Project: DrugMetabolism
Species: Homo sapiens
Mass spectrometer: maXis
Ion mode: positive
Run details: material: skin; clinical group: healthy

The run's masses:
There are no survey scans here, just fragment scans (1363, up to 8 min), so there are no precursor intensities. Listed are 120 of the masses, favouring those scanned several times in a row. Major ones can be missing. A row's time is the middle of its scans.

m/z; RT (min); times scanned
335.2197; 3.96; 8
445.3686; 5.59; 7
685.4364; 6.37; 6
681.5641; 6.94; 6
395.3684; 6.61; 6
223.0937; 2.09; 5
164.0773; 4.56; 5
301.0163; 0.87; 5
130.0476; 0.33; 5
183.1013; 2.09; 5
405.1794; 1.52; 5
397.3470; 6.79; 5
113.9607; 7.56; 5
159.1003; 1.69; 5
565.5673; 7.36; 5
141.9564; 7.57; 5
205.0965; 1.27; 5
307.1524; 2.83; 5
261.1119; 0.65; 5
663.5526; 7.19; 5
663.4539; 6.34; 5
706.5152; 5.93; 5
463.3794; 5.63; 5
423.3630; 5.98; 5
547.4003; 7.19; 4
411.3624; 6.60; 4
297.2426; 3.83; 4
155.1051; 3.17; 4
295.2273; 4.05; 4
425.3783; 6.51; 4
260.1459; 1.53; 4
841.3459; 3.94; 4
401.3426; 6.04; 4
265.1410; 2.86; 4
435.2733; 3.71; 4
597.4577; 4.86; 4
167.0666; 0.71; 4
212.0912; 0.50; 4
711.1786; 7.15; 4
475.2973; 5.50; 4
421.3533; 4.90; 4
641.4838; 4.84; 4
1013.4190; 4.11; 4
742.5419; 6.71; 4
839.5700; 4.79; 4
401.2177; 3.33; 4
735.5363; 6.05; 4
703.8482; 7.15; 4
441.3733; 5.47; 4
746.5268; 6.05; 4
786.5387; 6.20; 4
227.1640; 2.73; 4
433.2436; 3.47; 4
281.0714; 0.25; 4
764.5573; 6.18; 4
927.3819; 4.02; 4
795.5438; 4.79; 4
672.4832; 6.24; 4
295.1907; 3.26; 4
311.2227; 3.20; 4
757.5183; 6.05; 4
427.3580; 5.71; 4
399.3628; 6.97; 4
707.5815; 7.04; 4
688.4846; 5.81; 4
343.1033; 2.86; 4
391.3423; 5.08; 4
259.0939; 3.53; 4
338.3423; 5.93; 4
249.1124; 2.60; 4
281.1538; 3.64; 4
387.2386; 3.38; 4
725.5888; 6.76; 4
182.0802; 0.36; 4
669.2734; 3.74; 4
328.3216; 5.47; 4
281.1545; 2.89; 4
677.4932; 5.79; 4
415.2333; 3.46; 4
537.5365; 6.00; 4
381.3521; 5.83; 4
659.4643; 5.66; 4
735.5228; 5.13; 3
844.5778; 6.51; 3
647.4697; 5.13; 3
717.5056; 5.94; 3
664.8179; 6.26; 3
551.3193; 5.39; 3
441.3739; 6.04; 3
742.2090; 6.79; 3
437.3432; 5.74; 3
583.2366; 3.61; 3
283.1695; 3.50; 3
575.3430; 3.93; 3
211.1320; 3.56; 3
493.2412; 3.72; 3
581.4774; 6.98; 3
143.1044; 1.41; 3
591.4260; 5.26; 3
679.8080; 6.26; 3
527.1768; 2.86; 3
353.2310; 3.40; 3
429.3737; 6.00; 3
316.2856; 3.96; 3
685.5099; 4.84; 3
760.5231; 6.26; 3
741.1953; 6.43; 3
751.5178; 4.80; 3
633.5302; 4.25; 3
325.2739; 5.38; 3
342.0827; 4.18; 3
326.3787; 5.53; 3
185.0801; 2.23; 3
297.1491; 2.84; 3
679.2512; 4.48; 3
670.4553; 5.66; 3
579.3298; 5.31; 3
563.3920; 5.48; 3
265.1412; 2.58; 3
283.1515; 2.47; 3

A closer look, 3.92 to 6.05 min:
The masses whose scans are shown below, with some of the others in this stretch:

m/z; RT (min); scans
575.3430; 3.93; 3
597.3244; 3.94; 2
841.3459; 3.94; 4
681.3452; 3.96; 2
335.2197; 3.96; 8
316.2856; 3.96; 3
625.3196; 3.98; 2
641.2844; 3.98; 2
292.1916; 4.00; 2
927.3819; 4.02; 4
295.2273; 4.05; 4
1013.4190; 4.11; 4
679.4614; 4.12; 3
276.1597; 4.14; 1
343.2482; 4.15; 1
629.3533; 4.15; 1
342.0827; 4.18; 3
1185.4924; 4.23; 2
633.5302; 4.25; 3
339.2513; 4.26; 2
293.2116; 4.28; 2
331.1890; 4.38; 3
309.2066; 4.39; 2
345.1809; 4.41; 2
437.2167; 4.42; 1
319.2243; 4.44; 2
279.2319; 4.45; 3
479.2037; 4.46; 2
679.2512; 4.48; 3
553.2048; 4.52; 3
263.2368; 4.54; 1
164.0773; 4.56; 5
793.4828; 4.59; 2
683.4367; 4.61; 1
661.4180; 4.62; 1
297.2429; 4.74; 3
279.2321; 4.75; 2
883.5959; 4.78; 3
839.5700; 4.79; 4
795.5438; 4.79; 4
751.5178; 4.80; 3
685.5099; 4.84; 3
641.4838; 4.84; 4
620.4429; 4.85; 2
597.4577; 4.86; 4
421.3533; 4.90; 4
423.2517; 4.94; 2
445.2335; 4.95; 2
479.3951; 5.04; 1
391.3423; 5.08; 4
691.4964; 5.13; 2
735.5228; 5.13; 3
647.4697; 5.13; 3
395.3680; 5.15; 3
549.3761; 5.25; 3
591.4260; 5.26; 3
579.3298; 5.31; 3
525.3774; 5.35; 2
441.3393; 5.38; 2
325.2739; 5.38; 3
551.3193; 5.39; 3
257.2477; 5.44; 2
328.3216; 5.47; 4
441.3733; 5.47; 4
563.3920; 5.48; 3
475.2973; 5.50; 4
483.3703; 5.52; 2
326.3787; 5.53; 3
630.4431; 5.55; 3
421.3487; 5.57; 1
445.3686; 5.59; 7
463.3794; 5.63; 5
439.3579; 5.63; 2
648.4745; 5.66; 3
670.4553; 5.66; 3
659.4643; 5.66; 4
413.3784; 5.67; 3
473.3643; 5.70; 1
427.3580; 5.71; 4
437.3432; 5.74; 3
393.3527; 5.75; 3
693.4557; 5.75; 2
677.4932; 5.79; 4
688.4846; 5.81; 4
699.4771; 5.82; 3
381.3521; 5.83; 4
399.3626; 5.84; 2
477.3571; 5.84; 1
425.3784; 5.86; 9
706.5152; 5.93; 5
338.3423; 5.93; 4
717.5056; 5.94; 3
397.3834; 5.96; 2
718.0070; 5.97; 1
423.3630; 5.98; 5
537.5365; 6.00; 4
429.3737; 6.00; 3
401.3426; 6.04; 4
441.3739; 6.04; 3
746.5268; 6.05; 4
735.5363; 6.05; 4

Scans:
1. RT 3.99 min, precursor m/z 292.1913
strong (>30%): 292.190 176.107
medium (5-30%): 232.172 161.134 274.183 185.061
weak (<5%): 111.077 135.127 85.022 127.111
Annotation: Likely formula C17H25NO3 ([M+H]+, ion C17H26NO3+).

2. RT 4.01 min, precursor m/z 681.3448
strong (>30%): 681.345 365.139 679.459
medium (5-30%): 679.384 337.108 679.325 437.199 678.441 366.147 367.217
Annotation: Ion formula probably C33H54NaO13+. Another ion of the same compound would help confirm this.

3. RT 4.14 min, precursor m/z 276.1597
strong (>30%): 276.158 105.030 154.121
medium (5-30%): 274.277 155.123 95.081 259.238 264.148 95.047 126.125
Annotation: Likely formula C16H21NO3 ([M+H]+, ion C16H22NO3+).

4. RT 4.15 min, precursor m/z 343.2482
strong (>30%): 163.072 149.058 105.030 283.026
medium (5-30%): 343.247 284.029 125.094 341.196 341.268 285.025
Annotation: Ion formula probably C19H35O5+. This spectrum alone may not be enough to confirm it. Some main peaks are unassigned, so the spectrum may be mixed.

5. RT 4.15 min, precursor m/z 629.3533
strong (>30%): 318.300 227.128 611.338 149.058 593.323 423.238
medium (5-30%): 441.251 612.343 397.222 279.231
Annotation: Losses from the precursor: H2O to 611.338. No formula scored well. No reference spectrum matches.

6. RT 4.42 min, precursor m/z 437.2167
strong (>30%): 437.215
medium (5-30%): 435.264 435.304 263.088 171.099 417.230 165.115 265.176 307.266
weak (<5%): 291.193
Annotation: No formula scored well. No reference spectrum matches.

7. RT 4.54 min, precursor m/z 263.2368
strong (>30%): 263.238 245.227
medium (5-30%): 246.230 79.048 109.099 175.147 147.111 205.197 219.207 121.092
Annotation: Composition C18H31O+; not identified further.

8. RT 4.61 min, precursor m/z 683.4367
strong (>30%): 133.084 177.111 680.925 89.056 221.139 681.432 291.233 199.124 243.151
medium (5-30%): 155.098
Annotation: No formula scored well. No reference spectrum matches.

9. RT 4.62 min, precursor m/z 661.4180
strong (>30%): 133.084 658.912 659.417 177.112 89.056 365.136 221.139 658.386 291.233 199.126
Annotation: No formula scored well. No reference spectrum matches.

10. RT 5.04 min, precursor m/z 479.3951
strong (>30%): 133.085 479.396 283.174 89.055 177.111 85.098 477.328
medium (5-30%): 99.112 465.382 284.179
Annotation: Likely formula C26H54O7 ([M+H]+, ion C26H55O7+). Class: Organooxygen compounds.
Ranked candidates for C26H54O7 [M+H]+:
  3,6,9,12,15,18-Hexaoxadotriacontan-1-ol, CCCCCCCCCCCCCCOCCOCCOCCOCCOCCOCCO 0.49
  none of these 0.51
Peak formulas, by exact mass:
  479.396 C26H55O7+ precursor
  283.174 C12H27O7+

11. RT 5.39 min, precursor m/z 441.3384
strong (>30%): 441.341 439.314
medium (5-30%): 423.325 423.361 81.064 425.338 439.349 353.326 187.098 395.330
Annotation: Losses from the precursor: H2O to 423.325, CH2O2 to 395.330. No formula scored well. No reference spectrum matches.

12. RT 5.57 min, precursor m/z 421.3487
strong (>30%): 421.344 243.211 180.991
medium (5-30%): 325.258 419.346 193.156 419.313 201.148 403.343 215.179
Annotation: Ion formula probably C30H45O+. A better scan would help confirm this.

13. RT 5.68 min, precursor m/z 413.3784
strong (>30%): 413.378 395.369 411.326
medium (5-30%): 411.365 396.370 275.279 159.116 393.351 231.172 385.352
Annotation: Ion formula probably C29H49O+.

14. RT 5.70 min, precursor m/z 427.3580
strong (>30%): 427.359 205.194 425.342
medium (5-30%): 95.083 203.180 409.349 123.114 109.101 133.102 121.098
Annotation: Composition C29H47O2+; not identified further.

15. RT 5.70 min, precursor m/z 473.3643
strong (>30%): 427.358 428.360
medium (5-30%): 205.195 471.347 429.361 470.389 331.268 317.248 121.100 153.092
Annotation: Ion formula probably C30H49O4+.
Ranked candidates for C30H48O4 [M+H]+:
  Corosolic acid, CC1CCC2(C(=O)O)CCC3(C)C(=CCC4C5(C)CC(O)C(O)C(C)(C)C5CCC43C)C2C1C 0.10
  Wilfolic acid C, CC1C(=O)C(O)CC2C1(C)CCC1C2(C)CCC2(C)C3CC(C)(C(=O)O)CCC3(C)CCC12C 0.07
  none of these 0.83
Peak formulas, by exact mass:
  427.358 C29H47O2+ (loss of CH2O2)
  317.248 C21H33O2+
  205.195 C15H25+
  153.092 C9H13O2+
  121.100 C9H13+

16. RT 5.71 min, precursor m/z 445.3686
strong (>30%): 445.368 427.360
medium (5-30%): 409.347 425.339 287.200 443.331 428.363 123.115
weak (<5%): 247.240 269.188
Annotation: Ion formula probably C29H49O3+.

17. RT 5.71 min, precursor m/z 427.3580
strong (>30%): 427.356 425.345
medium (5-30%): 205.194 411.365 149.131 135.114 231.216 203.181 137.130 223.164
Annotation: Ion formula probably C29H47O2+. A better scan would help confirm this.

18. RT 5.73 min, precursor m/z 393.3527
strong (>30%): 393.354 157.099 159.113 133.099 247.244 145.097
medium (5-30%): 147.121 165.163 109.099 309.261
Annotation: Composition C29H45+; not identified further. A better scan would help confirm this.

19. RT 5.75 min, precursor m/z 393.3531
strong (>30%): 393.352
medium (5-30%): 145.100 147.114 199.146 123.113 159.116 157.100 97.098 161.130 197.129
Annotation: Composition C29H45+; not identified further. A better scan would help confirm this.

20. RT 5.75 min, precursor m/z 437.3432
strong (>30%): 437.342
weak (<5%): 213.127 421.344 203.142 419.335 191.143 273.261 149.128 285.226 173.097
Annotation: Ion formula probably C30H45O2+. A better scan would help confirm this.

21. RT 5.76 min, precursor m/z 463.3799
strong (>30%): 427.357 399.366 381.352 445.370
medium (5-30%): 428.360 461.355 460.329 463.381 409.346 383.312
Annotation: Ion formula probably C29H51O4+.
Peak formulas, by exact mass:
  463.381 C29H51O4+ precursor
  445.370 C29H49O3+ (loss of H2O)
  427.357 C29H47O2+ (loss of 2 H2O)
  409.346 C29H45O+ (loss of 3 H2O)
  383.312 C23H43O4+ (loss of C6H8)
  381.352 C28H45+

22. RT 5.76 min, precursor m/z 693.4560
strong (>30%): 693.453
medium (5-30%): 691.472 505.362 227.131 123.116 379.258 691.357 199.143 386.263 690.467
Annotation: Composition C37H66NaO10+; not identified further. Another ion of the same compound would help confirm this.

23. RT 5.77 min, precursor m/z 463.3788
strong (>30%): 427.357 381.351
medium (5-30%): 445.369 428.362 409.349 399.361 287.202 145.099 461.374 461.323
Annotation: Ion formula probably C29H51O4+.
Peak formulas, by exact mass:
  445.369 C29H49O3+ (loss of H2O)
  427.357 C29H47O2+ (loss of 2 H2O)
  399.361 C28H47O+ (loss of CH2O2 + H2O)
  381.351 C28H45+
  145.099 C11H13+

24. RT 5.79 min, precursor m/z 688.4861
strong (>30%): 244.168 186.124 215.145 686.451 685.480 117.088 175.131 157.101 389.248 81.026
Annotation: By mass alone: 157.101 C12H13+. No formula scored well. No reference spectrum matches.

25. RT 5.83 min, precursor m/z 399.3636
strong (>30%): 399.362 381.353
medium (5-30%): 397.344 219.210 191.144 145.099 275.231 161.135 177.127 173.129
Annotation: Ion formula probably C28H47O+. Class: Steroids and steroid derivatives.
Ranked candidates for C28H46O [M+H]+:
  Dihydrotachysterol, CC1CCC(O)CC1=CC=C1CCCC2(C)C1CCC2C(C)C=CC(C)C(C)C 0.25
  episterol, C=C(CCC(C)C1CCC2C3=CCC4CC(O)CCC4(C)C3CCC21C)C(C)C 0.07
  19-methyl-9,10-seco-5,7,10(19)-cholestatrien-3-ol, CC=C1CCC(O)CC1=CC=C1CCCC2(C)C1CCC2C(C)CCCC(C)C 0.07
  CCC(C)CCCC(C)C1CCC2C3=CCC4CC(=O)CCC4(C)C3CCC21C 0.04
  none of these 0.57
Peak formulas, by exact mass:
  399.362 C28H47O+ precursor
  381.353 C28H45+ (loss of H2O)
  219.210 C16H27+
  191.144 C13H19O+
  177.127 C12H17O+
  145.099 C11H13+

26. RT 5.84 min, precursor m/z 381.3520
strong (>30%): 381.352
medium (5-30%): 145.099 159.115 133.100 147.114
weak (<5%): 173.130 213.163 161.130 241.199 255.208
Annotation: Likely formula C28H48O2 ([M+H-2H2O]+, ion C28H45+).
Ranked candidates for C28H48O2 [M+H-2H2O]+:
  CC(C)C(C)CCC(C)C1CCC2C3C(O)C=C4CC(O)CCC4(C)C3CCC12C 0.10
  none of these 0.90
Peak formulas, by exact mass:
  381.352 C28H45+ precursor
  255.208 C19H27+
  213.163 C16H21+
  173.130 C13H17+
  161.130 C12H17+
  159.115 C12H15+
  147.114 C11H15+
  145.099 C11H13+
  133.100 C10H13+

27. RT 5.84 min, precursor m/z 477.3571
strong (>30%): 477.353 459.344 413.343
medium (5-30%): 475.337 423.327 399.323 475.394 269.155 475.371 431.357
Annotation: Ion formula probably C29H49O5+.

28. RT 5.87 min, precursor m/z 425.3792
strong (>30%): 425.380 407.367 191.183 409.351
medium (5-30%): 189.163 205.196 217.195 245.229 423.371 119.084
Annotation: Composition C30H49O+; not identified further.

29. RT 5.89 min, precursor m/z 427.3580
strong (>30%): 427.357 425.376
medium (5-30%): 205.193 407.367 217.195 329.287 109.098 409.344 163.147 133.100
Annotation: Likely formula C29H46O2 ([M+H]+, ion C29H47O2+).
Peak formulas, by exact mass:
  427.357 C29H47O2+ precursor
  409.344 C29H45O+ (loss of H2O)
  217.195 C16H25+
  205.193 C15H25+
  163.147 C12H19+
  133.100 C10H13+

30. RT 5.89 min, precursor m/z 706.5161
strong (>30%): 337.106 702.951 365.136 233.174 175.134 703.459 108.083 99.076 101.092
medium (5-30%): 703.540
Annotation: Ion formula probably C41H73NO6P+. Another ion of the same compound would help confirm this.

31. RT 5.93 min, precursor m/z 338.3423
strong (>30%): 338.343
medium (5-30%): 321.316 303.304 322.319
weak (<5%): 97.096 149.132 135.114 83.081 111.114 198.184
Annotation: Tentatively the lipid FA 22:1 amide (C22H43NO, [M+H]+).
Peak formulas, by exact mass:
  338.343 C22H44NO+ precursor
  321.316 C22H41O+ (loss of NH3)
  303.304 C22H39+ (loss of H2O + NH3)
  198.184 C12H24NO+
  149.132 C11H17+

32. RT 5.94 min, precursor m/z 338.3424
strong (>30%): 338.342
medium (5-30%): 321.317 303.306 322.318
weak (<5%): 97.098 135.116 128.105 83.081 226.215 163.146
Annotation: Likely the lipid FA 22:1 amide (C22H43NO, [M+H]+).
Peak formulas, by exact mass:
  338.342 C22H44NO+ precursor
  321.317 C22H41O+ (loss of NH3)
  303.306 C22H39+ (loss of H2O + NH3)
  226.215 C14H28NO+
  163.146 C12H19+
  135.116 C10H15+

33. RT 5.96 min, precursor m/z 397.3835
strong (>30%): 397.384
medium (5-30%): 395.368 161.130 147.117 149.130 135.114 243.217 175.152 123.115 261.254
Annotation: Ion formula probably C29H49+.

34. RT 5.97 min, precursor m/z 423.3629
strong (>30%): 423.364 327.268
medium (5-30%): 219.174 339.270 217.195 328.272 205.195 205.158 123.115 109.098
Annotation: Likely formula C30H46O ([M+H]+, ion C30H47O+).
Peak formulas, by exact mass:
  423.364 C30H47O+ precursor
  339.270 C24H35O+ (loss of C6H12)
  327.268 C23H35O+ (loss of C7H12)
  219.174 C15H23O+
  217.195 C16H25+
  205.195 C15H25+
  205.158 C14H21O+

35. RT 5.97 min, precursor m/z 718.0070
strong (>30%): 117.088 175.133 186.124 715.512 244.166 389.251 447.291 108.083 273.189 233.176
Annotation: No formula scored well. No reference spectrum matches.

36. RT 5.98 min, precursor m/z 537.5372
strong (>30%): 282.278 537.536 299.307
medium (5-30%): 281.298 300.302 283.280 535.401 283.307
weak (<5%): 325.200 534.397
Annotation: [M+H]+ of C34H68N2O2; a weak lead is N-[2-(hexadecanoylamino)ethyl]hexadecanamide, CCCCCCCCCCCCCCCC(=O)NCCNC(=O)CCCCCCCCCCCCCCC or something close to it. A better scan would help confirm this.
Peak formulas, by exact mass:
  537.536 C34H69N2O2+ precursor
  299.307 C18H39N2O+
  283.307 C18H39N2+
  282.278 C18H36NO+

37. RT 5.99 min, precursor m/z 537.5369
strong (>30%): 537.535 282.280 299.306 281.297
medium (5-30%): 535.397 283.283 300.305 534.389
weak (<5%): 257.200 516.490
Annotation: Likely formula C34H68N2O2 ([M+H]+, ion C34H69N2O2+). A better scan would help confirm this.
Ranked candidates for C34H68N2O2 [M+H]+:
  N-[2-(hexadecanoylamino)ethyl]hexadecanamide, CCCCCCCCCCCCCCCC(=O)NCCNC(=O)CCCCCCCCCCCCCCC 0.23
  2-hexyl-N-[2-(2-hexyldecanoylamino)ethyl]decanamide, CCCCCCCCC(CCCCCC)C(=O)NCCNC(=O)C(CCCCCC)CCCCCCCC 0.04
  none of these 0.73
Peak formulas, by exact mass:
  537.535 C34H69N2O2+ precursor
  299.306 C18H39N2O+
  282.280 C18H36NO+

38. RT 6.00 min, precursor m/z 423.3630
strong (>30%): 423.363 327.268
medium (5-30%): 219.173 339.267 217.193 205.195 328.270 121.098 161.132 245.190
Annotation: Likely formula C30H46O ([M+H]+, ion C30H47O+).
Peak formulas, by exact mass:
  423.363 C30H47O+ precursor
  339.267 C24H35O+ (loss of C6H12)
  327.268 C23H35O+ (loss of C7H12)
  245.190 C17H25O+
  219.173 C15H23O+
  217.193 C16H25+
  205.195 C15H25+
  161.132 C12H17+

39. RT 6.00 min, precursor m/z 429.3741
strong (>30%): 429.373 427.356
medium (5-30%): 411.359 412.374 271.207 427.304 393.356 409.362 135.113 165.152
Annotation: Ion formula probably C29H49O2+.

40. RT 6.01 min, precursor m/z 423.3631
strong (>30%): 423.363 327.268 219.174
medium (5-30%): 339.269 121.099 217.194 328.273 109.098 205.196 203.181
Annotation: Likely formula C30H46O ([M+H]+, ion C30H47O+).
Peak formulas, by exact mass:
  423.363 C30H47O+ precursor
  339.269 C24H35O+ (loss of C6H12)
  327.268 C23H35O+ (loss of C7H12)
  219.174 C15H23O+
  217.194 C16H25+
  205.196 C15H25+
  203.181 C15H23+
  121.099 C9H13+

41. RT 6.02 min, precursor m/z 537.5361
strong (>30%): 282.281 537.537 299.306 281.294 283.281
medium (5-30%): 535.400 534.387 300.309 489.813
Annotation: [M+H]+ of C34H68N2O2; a weak lead is N-[2-(hexadecanoylamino)ethyl]hexadecanamide, CCCCCCCCCCCCCCCC(=O)NCCNC(=O)CCCCCCCCCCCCCCC or something close to it. Class: Fatty Acyls. A better scan would help confirm this.
Peak formulas, by exact mass:
  537.537 C34H69N2O2+ precursor
  299.306 C18H39N2O+
  282.281 C18H36NO+
  281.294 C18H37N2+

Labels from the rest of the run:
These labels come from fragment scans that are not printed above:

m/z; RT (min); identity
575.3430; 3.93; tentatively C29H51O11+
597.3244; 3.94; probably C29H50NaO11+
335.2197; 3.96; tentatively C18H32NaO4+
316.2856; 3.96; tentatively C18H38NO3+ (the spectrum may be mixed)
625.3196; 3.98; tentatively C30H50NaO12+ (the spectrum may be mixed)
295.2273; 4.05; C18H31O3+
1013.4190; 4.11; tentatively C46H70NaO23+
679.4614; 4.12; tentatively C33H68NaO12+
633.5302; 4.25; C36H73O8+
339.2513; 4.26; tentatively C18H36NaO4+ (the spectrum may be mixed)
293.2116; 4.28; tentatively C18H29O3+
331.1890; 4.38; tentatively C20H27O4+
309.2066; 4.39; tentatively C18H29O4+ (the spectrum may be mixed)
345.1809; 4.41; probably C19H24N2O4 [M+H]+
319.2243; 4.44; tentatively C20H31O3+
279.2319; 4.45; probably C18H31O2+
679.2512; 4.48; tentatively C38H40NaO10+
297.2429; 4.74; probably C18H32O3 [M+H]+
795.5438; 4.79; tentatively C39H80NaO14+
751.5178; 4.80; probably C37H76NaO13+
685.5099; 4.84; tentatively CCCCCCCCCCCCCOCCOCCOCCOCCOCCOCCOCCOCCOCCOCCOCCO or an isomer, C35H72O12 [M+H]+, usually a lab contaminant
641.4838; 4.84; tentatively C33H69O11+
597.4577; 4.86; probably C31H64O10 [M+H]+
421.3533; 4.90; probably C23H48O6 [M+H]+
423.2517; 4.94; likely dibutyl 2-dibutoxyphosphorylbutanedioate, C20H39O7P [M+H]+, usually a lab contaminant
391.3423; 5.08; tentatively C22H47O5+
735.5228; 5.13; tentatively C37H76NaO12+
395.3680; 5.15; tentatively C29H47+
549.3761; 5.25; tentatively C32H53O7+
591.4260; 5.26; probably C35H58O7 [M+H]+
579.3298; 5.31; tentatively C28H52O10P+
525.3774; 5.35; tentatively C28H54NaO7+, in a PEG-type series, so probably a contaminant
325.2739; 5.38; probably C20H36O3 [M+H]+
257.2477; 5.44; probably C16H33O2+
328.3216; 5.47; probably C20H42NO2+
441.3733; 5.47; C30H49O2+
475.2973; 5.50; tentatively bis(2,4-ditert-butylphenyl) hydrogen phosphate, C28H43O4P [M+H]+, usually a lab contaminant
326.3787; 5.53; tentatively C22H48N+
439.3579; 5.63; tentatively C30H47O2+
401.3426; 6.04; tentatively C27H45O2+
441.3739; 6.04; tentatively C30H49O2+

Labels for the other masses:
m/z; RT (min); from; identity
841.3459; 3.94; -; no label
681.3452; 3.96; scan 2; tentatively C33H54NaO13+
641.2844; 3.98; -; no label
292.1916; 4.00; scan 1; probably C17H25NO3 [M+H]+
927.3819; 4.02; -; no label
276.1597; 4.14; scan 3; probably C16H21NO3 [M+H]+
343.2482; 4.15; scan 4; tentatively C19H35O5+ (the spectrum may be mixed)
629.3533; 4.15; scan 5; no label
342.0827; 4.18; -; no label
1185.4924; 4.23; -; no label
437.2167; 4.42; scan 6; no label
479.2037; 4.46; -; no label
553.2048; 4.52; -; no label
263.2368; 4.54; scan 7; probably C18H31O+
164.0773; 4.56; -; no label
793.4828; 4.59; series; probably a PEG-type polymer or detergent, in a series 44.026 Da apart in neutral mass
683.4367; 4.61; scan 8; no label
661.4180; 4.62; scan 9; no label
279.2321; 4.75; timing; probably [M+H-H2O]+ of the molecule that gives 297.2429 (C18H32O3)
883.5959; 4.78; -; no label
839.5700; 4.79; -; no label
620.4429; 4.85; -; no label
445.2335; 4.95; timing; probably [M+Na]+ of the molecule that gives 423.2517 (likely dibutyl 2-dibutoxyphosphorylbutanedioate), usually a lab contaminant
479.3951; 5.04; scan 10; probably C26H54O7 [M+H]+
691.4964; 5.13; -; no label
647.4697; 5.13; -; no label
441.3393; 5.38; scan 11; no label
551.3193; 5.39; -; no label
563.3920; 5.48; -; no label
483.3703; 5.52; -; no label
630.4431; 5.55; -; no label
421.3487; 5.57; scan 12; tentatively C30H45O+
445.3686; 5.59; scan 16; tentatively C29H49O3+
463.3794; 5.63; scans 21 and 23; tentatively C29H51O4+
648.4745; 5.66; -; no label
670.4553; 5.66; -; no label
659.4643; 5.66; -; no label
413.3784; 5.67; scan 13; tentatively C29H49O+
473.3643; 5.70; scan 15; tentatively C30H49O4+
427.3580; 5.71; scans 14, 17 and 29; probably C29H46O2 [M+H]+
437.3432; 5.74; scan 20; tentatively C30H45O2+
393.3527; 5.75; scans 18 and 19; probably C29H45+
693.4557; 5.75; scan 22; probably C37H66NaO10+
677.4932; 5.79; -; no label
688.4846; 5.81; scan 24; no label
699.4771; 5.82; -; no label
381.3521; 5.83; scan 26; probably C28H48O2 [M+H-2H2O]+
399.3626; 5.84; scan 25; tentatively C28H47O+
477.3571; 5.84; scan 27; tentatively C29H49O5+
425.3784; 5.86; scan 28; probably C30H49O+
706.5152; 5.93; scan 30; tentatively C41H73NO6P+
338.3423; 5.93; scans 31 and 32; likely FA 22:1 amide, C22H43NO [M+H]+, usually a lab contaminant
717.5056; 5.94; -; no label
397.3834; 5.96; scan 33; tentatively C29H49+
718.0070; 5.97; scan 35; no label
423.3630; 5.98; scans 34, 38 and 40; probably C30H46O [M+H]+
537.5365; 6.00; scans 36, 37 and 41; tentatively N-[2-(hexadecanoylamino)ethyl]hexadecanamide or an isomer, C34H68N2O2 [M+H]+, usually a lab contaminant
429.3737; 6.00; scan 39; tentatively C29H49O2+
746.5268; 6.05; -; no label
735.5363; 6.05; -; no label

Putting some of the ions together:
- At 4.74 min, 2 masses probably come from one molecule, C18H32O3: 297.2429 [M+H]+ and 279.2321 [M+H-H2O]+.
- At 4.94 min, 2 masses probably come from one molecule, likely dibutyl 2-dibutoxyphosphorylbutanedioate (C20H39O7P), usually a lab contaminant: 423.2517 [M+H]+ and 445.2335 [M+Na]+.